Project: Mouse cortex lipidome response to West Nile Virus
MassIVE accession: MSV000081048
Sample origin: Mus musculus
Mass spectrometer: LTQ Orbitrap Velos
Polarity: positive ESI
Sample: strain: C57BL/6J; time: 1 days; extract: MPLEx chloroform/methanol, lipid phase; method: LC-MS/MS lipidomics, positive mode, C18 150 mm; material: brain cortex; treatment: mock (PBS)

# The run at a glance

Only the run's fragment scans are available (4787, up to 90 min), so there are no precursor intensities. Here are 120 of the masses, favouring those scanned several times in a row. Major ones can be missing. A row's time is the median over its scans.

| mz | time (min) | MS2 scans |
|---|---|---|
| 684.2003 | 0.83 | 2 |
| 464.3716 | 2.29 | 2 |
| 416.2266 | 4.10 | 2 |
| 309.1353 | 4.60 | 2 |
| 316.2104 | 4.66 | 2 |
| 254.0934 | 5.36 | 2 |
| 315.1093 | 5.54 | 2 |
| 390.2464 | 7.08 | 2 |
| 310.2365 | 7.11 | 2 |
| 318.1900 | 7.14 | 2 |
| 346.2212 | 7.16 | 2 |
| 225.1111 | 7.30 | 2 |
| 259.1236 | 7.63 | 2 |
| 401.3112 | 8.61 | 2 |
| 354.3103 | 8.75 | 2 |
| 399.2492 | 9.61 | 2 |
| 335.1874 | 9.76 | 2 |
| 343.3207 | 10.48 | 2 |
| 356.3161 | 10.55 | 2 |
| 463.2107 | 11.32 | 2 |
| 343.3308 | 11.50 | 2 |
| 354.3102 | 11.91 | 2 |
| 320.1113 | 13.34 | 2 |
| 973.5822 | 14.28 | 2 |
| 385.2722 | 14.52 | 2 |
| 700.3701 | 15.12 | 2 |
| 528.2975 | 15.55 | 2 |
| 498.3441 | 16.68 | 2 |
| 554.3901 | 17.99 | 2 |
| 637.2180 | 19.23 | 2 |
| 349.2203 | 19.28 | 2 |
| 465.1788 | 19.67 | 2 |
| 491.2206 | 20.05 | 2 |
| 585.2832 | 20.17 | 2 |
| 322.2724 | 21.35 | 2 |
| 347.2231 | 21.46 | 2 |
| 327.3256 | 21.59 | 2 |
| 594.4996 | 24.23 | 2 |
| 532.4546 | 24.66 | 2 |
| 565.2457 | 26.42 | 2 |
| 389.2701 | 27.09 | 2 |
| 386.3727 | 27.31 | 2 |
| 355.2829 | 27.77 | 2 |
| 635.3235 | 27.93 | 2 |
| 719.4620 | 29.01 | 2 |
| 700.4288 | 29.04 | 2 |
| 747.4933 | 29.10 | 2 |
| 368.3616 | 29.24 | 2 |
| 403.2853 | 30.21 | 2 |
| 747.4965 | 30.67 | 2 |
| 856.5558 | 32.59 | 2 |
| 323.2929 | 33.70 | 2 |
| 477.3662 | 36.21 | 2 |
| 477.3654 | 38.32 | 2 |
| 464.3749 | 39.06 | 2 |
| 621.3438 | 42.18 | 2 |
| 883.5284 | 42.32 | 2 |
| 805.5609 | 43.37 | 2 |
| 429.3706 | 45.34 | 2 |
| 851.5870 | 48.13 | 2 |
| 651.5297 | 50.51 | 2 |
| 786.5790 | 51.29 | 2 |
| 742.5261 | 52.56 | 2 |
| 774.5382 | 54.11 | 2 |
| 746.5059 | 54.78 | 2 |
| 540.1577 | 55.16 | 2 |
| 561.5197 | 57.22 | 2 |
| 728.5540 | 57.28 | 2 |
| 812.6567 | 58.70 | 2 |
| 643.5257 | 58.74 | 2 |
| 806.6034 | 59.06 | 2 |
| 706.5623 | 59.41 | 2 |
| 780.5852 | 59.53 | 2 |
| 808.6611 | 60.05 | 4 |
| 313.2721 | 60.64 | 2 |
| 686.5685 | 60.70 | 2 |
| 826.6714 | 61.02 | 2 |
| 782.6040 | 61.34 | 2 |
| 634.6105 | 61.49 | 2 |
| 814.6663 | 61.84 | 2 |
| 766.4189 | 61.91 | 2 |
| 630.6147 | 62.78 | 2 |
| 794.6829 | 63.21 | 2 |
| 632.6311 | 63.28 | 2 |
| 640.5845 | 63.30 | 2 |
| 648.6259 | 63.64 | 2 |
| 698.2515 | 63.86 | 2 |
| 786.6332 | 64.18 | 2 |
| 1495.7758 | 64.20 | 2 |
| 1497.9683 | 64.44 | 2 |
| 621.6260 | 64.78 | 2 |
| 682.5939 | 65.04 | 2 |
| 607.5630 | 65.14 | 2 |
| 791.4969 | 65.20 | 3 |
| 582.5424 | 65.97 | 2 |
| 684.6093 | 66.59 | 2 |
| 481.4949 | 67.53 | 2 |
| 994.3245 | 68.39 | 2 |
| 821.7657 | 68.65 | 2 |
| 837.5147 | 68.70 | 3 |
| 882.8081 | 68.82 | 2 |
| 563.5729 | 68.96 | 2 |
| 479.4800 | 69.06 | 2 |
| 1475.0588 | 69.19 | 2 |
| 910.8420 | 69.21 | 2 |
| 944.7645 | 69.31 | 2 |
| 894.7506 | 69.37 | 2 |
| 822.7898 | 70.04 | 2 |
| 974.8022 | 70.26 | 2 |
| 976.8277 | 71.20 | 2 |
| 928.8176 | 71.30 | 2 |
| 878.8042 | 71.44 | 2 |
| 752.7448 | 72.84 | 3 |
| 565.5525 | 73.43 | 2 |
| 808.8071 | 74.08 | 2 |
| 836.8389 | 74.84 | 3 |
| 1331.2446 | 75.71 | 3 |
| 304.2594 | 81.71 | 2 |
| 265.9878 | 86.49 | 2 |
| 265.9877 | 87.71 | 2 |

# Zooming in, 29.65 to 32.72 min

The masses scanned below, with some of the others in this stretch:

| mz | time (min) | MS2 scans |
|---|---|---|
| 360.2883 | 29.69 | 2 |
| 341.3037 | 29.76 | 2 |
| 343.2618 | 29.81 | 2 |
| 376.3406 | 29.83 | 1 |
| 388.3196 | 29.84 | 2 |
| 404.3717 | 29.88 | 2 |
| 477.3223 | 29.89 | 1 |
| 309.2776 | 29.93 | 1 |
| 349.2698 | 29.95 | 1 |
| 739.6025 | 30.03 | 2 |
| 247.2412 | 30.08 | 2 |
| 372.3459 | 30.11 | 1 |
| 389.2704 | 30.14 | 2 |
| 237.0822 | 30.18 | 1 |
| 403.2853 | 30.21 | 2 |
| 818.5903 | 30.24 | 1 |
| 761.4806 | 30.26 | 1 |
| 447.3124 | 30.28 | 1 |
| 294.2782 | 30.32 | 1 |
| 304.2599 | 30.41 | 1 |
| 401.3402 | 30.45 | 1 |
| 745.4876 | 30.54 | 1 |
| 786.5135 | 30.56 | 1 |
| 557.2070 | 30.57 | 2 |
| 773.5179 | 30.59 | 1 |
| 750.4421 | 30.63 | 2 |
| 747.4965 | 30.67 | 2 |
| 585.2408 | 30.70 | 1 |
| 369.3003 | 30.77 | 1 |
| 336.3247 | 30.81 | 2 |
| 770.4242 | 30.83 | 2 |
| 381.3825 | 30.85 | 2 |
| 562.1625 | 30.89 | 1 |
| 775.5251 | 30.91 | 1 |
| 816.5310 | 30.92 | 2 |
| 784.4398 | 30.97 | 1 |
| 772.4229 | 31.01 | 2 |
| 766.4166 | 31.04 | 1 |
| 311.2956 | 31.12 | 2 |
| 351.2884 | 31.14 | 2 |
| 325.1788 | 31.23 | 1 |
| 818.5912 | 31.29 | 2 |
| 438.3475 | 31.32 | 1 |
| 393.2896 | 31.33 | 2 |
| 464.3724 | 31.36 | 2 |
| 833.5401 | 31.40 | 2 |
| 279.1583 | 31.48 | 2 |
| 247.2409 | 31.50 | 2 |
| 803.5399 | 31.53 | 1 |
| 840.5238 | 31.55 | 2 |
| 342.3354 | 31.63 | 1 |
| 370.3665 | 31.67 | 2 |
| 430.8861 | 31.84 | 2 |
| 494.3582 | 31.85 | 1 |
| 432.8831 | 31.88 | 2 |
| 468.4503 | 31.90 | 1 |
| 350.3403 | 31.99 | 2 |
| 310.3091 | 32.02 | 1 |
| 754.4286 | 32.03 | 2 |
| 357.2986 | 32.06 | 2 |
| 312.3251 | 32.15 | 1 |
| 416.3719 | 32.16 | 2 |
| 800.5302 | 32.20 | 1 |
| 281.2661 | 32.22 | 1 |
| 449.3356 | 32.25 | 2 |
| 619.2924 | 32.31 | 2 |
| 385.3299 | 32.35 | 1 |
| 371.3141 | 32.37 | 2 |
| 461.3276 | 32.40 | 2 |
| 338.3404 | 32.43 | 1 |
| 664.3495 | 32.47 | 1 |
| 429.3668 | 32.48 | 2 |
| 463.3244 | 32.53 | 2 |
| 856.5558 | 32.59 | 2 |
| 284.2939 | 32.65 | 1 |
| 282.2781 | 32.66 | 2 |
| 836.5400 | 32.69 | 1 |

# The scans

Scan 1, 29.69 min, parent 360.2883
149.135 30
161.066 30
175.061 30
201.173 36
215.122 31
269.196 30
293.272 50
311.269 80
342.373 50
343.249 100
Best ion formula, uncertain: C23H38NO2+. Some main peaks are unassigned, so the spectrum may be mixed.

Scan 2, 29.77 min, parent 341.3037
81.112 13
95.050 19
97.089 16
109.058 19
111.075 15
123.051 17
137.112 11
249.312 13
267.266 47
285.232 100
Ion formula C21H41O3+; adduct and structure open. A better scan would help confirm this. Some main peaks are unassigned, so the spectrum may be mixed.

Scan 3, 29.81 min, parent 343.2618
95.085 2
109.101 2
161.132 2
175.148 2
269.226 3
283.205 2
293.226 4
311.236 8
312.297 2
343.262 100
Tentatively the lipid FA 22:6 methyl ester (C23H34O2, [M+H]+).
Peak formulas, by exact mass:
343.262 C23H35O2+ precursor
311.236 C22H31O+ loss of CH4O
293.226 C22H29+
283.205 C20H27O+ loss of C3H8O
269.226 C20H29+ loss of C3H6O2
175.148 C13H19+
161.132 C12H17+
109.101 C8H13+
95.085 C7H11+

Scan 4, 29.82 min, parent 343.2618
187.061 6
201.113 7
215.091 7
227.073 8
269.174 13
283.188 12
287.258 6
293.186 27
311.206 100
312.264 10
Ion formula C23H35O2+; adduct and structure open. A better scan would help confirm this. Some main peaks are unassigned, so the spectrum may be mixed.

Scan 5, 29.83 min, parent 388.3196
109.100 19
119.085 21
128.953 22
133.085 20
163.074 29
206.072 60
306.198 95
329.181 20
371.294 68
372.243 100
Best ion formula, uncertain: C25H42NO2+. A better scan would help confirm this.

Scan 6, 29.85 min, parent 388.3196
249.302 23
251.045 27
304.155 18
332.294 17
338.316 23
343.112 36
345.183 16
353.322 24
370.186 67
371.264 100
Best ion formula, uncertain: C25H42NO2+.

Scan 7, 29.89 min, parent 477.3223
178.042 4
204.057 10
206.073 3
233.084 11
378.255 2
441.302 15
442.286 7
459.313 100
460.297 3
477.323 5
Mass differences fit H2O to 459.313, 2 H2O to 441.302. Tentative formulas, best first: C28H46ClN2O2+, score 0.43; C26H45N4O2S+, score 0.08.

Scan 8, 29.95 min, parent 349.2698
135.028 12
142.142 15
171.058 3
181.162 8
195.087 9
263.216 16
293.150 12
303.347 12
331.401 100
Best ion formula, uncertain: C20H38NaO3+. This ion alone may not settle the call.

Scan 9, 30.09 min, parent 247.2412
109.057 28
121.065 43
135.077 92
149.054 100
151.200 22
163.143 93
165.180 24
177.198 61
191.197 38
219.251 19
Ion formula C18H31+; adduct and structure open. A better scan would help confirm this. Some main peaks are unassigned, so the spectrum may be mixed.

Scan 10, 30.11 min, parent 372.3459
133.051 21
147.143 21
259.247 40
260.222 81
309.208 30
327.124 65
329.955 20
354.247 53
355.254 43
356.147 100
Best ion formula, uncertain: C22H46NO3+. Some main peaks are unassigned, so the spectrum may be mixed.

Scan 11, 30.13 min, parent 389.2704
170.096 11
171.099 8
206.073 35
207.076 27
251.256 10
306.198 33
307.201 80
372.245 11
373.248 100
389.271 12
Mass differences fit NH3 to 372.245. Small ions: 170.096 C12H12N+.

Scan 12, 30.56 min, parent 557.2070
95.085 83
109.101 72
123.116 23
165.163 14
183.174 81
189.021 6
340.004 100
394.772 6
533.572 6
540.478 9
Small ions: 165.163 C12H21+, 123.116 C9H15+, 109.101 C8H13+, 95.085 C7H11+.

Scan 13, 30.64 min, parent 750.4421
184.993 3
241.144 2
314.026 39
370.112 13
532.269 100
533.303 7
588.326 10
Likely formula C44H61N3O6 ([M+Na]+, ion C44H61N3NaO6+). A better scan would help confirm this.
Peak formulas, by exact mass:
532.269 C32H38NO6+
370.112 C17H19N2NaO6+•
Candidates for C44H61N3O6 [M+Na]+, with the chance of each:
CC(C)(C)c1cc(Cn2c(=O)n(Cc3cc(C(C)(C)C)c(O)c(C(C)(C)C)c3)c(=O)n(Cc3cc(C(C)(C)C)c(O)c(C(C)(C)C)c3)c2=O)ccc1O 0.17
not listed 0.83

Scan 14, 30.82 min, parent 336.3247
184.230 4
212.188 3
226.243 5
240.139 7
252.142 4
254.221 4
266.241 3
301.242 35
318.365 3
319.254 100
Ion formula C22H42NO+; adduct and structure open. A better scan would help confirm this. Some main peaks are unassigned, so the spectrum may be mixed.

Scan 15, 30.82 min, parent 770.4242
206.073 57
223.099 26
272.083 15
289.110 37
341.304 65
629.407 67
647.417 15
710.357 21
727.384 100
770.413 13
Mass differences fit C2H8NO4P to 629.407.

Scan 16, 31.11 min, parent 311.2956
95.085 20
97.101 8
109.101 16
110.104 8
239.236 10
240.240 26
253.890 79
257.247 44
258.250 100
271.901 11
Small ions: 109.101 C8H13+, 97.101 C7H13+, 95.085 C7H11+.

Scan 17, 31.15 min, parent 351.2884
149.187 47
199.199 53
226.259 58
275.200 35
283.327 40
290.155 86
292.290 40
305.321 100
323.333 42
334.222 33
Best ion formula, uncertain: C22H39O3+. A better scan would help confirm this.

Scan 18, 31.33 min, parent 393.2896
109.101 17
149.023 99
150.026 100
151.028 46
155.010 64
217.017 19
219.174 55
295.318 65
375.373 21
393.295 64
Small ions: 109.101 C8H13+.

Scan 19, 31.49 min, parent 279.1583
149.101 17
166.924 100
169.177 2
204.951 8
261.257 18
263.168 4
Ion formula C16H23O4+; adduct and structure open. A better scan would help confirm this. Some main peaks are unassigned, so the spectrum may be mixed.

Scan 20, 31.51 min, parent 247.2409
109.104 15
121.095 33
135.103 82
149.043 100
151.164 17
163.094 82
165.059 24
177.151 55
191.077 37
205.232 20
Ion formula C18H31+; adduct and structure open. A better scan would help confirm this. Some main peaks are unassigned, so the spectrum may be mixed.

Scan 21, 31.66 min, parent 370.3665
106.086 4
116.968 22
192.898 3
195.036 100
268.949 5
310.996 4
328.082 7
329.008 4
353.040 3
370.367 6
Best ion formula, uncertain: C23H48NO2+. A better scan would help confirm this. Some main peaks are unassigned, so the spectrum may be mixed.

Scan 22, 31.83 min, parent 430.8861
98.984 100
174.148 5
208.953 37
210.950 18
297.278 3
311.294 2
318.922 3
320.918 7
Reads as inorganic or metal-containing ion.

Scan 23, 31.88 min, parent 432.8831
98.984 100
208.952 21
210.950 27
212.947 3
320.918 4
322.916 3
Reads as inorganic or metal-containing ion.

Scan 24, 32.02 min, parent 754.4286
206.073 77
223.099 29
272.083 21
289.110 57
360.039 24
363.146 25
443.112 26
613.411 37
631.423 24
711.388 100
Mass differences fit C2H8NO4P to 613.411.

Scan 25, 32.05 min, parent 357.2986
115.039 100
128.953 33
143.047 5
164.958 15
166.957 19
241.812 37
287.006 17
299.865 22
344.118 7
Likely formula C21H40O4 ([M+H]+, ion C21H41O4+). Some main peaks are unassigned, so the spectrum may be mixed.

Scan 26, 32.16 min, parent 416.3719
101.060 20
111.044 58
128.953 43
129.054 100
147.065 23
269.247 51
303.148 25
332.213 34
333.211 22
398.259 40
Best ion formula, uncertain: C24H50NO4+. A better scan would help confirm this.
Peak formulas, by exact mass:
269.247 C17H33O2+
147.065 C6H11O4+
129.054 C6H9O3+
111.044 C6H7O2+
101.060 C5H9O2+

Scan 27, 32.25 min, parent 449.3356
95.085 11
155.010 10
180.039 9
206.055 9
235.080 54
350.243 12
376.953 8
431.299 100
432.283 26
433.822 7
Best ion formula, uncertain: C26H45N2O4+. A better scan would help confirm this.

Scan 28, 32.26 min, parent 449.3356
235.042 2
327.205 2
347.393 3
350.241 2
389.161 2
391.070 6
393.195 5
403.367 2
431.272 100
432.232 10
Best ion formula, uncertain: C26H45N2O4+. A better scan would help confirm this. Some main peaks are unassigned, so the spectrum may be mixed.

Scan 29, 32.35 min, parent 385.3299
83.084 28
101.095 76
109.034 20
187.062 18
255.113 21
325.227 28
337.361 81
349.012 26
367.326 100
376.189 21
Best ion formula, uncertain: C23H45O4+.

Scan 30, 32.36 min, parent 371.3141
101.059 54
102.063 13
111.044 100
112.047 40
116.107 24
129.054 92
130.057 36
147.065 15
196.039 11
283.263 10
[M+H]+ of C22H42O4; best candidate, uncertain: Di(2-ethylhexyl) adipate, CCCCC(CC)COC(=O)CCCCC(=O)OCC(CC)CCCC.
Peak formulas, by exact mass:
283.263 C18H35O2+ loss of C4H8O2
147.065 C6H11O4+
129.054 C6H9O3+
111.044 C6H7O2+
101.059 C5H9O2+
Candidates for C22H42O4 [M+H]+, with the chance of each:
Di(2-ethylhexyl) adipate, CCCCC(CC)COC(=O)CCCCC(=O)OCC(CC)CCCC 0.70
Dioctyl adipate, CCCCCCCCOC(=O)CCCCC(=O)OCCCCCCCC 0.08
not listed 0.22

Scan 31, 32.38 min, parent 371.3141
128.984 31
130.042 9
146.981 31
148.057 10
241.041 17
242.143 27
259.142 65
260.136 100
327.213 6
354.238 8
Ion formula C22H43O4+; adduct and structure open. A better scan would help confirm this. Some main peaks are unassigned, so the spectrum may be mixed.

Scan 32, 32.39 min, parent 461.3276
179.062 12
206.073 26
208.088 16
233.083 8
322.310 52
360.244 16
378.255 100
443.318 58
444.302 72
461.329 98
Mass differences fit NH3 to 444.302, H2O to 443.318. Tentative formulas, best first: C28H46ClN2O+, score 0.47.

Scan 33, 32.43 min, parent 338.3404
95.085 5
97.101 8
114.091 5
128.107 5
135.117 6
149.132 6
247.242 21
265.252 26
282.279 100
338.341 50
Likely formula C22H43NO ([M+H]+, ion C22H44NO+).
Peak formulas, by exact mass:
338.341 C22H44NO+ precursor
282.279 C18H36NO+ loss of C4H8
265.252 C18H33O+ loss of C4H11N
149.132 C11H17+
135.117 C10H15+
128.107 C7H14NO+
114.091 C6H12NO+
97.101 C7H13+
95.085 C7H11+
Candidates for C22H43NO [M+H]+, with the chance of each:
N-tert-butyloctadec-9-enamide, CCCCCCCCC=CCCCCCCCC(=O)NC(C)(C)C 0.12
not listed 0.88

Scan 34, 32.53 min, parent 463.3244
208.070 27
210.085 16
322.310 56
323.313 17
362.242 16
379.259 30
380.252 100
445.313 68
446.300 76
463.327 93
Mass differences fit NH3 to 446.300. Tentative formulas, best first: C23H44N4NaO4+, score 0.25.

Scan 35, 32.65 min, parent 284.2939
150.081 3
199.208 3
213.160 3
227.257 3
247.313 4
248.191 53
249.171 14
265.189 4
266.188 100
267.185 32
Best ion formula, uncertain: C18H38NO+. Some main peaks are unassigned, so the spectrum may be mixed.

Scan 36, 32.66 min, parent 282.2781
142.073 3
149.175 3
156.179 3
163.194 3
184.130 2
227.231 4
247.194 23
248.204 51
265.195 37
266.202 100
Best ion formula, uncertain: C18H36NO+. Some main peaks are unassigned, so the spectrum may be mixed.

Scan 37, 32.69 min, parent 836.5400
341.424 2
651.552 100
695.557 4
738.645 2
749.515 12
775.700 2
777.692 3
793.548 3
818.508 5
Best ion formula, uncertain: C46H79NO10P+. A better scan would help confirm this.
Peak formulas, by exact mass:
651.552 C40H75O6+

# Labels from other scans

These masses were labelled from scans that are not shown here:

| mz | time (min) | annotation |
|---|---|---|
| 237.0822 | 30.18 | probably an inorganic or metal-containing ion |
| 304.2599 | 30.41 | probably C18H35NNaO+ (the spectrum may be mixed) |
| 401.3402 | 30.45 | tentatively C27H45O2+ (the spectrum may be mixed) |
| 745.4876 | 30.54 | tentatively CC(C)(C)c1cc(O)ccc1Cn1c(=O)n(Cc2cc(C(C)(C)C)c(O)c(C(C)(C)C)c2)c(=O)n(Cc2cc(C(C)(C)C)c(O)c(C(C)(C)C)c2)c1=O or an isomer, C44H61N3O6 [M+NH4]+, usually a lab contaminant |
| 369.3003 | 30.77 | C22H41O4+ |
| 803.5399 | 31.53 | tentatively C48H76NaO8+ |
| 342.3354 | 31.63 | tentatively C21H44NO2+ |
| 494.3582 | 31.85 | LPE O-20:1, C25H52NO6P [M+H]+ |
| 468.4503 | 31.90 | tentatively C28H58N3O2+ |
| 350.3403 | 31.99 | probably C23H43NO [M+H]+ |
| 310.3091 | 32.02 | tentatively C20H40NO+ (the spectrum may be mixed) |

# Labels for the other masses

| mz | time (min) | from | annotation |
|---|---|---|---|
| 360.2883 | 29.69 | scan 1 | tentatively C23H38NO2+ (the spectrum may be mixed) |
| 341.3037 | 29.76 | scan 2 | probably C21H41O3+ (the spectrum may be mixed) |
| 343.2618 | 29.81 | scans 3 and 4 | tentatively FA 22:6 methyl ester, C23H34O2 [M+H]+ |
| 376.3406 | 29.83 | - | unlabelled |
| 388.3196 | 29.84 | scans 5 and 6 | tentatively C25H42NO2+ |
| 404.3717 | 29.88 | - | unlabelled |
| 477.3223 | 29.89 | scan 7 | unlabelled |
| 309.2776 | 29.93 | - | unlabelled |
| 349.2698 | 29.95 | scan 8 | tentatively C20H38NaO3+ |
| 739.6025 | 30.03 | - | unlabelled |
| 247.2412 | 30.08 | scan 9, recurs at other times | probably C18H31+ (the spectrum may be mixed) (perhaps background, or a peak's tail) |
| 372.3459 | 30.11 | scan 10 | tentatively C22H46NO3+ (the spectrum may be mixed) |
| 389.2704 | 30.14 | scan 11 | unlabelled |
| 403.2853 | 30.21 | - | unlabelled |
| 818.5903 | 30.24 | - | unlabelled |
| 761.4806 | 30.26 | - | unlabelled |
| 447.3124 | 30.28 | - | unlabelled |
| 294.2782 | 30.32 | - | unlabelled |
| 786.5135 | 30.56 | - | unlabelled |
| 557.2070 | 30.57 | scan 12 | unlabelled |
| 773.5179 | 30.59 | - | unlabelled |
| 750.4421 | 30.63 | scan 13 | probably C44H61N3O6 [M+Na]+ |
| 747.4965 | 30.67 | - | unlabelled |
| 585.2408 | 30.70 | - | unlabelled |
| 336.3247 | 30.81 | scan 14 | probably C22H42NO+ (the spectrum may be mixed) |
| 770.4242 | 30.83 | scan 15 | unlabelled |
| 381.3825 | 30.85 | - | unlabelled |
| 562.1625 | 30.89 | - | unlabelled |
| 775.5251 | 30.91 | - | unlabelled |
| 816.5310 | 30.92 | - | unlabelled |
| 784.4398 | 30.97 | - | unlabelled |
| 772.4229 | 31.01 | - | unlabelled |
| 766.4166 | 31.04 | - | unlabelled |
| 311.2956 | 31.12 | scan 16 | unlabelled |
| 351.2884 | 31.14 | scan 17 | tentatively C22H39O3+ |
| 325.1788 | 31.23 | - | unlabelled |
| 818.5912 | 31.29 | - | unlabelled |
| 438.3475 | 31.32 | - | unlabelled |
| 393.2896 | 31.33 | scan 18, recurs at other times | unlabelled (perhaps background, or a peak's tail) |
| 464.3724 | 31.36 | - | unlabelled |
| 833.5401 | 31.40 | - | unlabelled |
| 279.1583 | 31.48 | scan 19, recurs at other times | probably C16H23O4+ (the spectrum may be mixed) (perhaps background, or a peak's tail) |
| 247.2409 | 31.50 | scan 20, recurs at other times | probably C18H31+ (the spectrum may be mixed) (perhaps background, or a peak's tail) |
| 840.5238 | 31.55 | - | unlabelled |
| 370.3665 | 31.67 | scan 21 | tentatively C23H48NO2+ (the spectrum may be mixed) |
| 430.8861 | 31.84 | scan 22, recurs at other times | probably an inorganic or metal-containing ion (perhaps background, or a peak's tail) |
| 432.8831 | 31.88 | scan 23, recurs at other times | probably an inorganic or metal-containing ion (perhaps background, or a peak's tail) |
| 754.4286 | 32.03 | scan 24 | unlabelled |
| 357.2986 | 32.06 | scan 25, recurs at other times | probably C21H40O4 [M+H]+ (the spectrum may be mixed) (perhaps background, or a peak's tail) |
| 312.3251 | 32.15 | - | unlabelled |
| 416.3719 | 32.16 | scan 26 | tentatively C24H50NO4+ |
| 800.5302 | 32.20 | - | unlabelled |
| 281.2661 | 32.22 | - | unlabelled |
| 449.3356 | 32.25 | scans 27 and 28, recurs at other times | tentatively C26H45N2O4+ (perhaps background, or a peak's tail) |
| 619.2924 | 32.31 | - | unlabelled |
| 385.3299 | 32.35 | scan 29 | tentatively C23H45O4+ |
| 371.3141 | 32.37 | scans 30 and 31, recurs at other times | tentatively Di(2-ethylhexyl) adipate, C22H42O4 [M+H]+, usually a lab contaminant (perhaps background, or a peak's tail) |
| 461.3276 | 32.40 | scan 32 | unlabelled |
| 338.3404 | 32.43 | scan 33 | probably C22H43NO [M+H]+ |
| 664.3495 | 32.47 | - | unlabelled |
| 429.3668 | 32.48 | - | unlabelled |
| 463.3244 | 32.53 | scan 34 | unlabelled |
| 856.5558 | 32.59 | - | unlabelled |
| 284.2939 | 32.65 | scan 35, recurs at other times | tentatively C18H38NO+ (the spectrum may be mixed) (perhaps background, or a peak's tail) |
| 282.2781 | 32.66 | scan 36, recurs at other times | tentatively C18H36NO+ (the spectrum may be mixed) (perhaps background, or a peak's tail) |
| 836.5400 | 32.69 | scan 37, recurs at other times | tentatively C46H79NO10P+ (perhaps background, or a peak's tail) |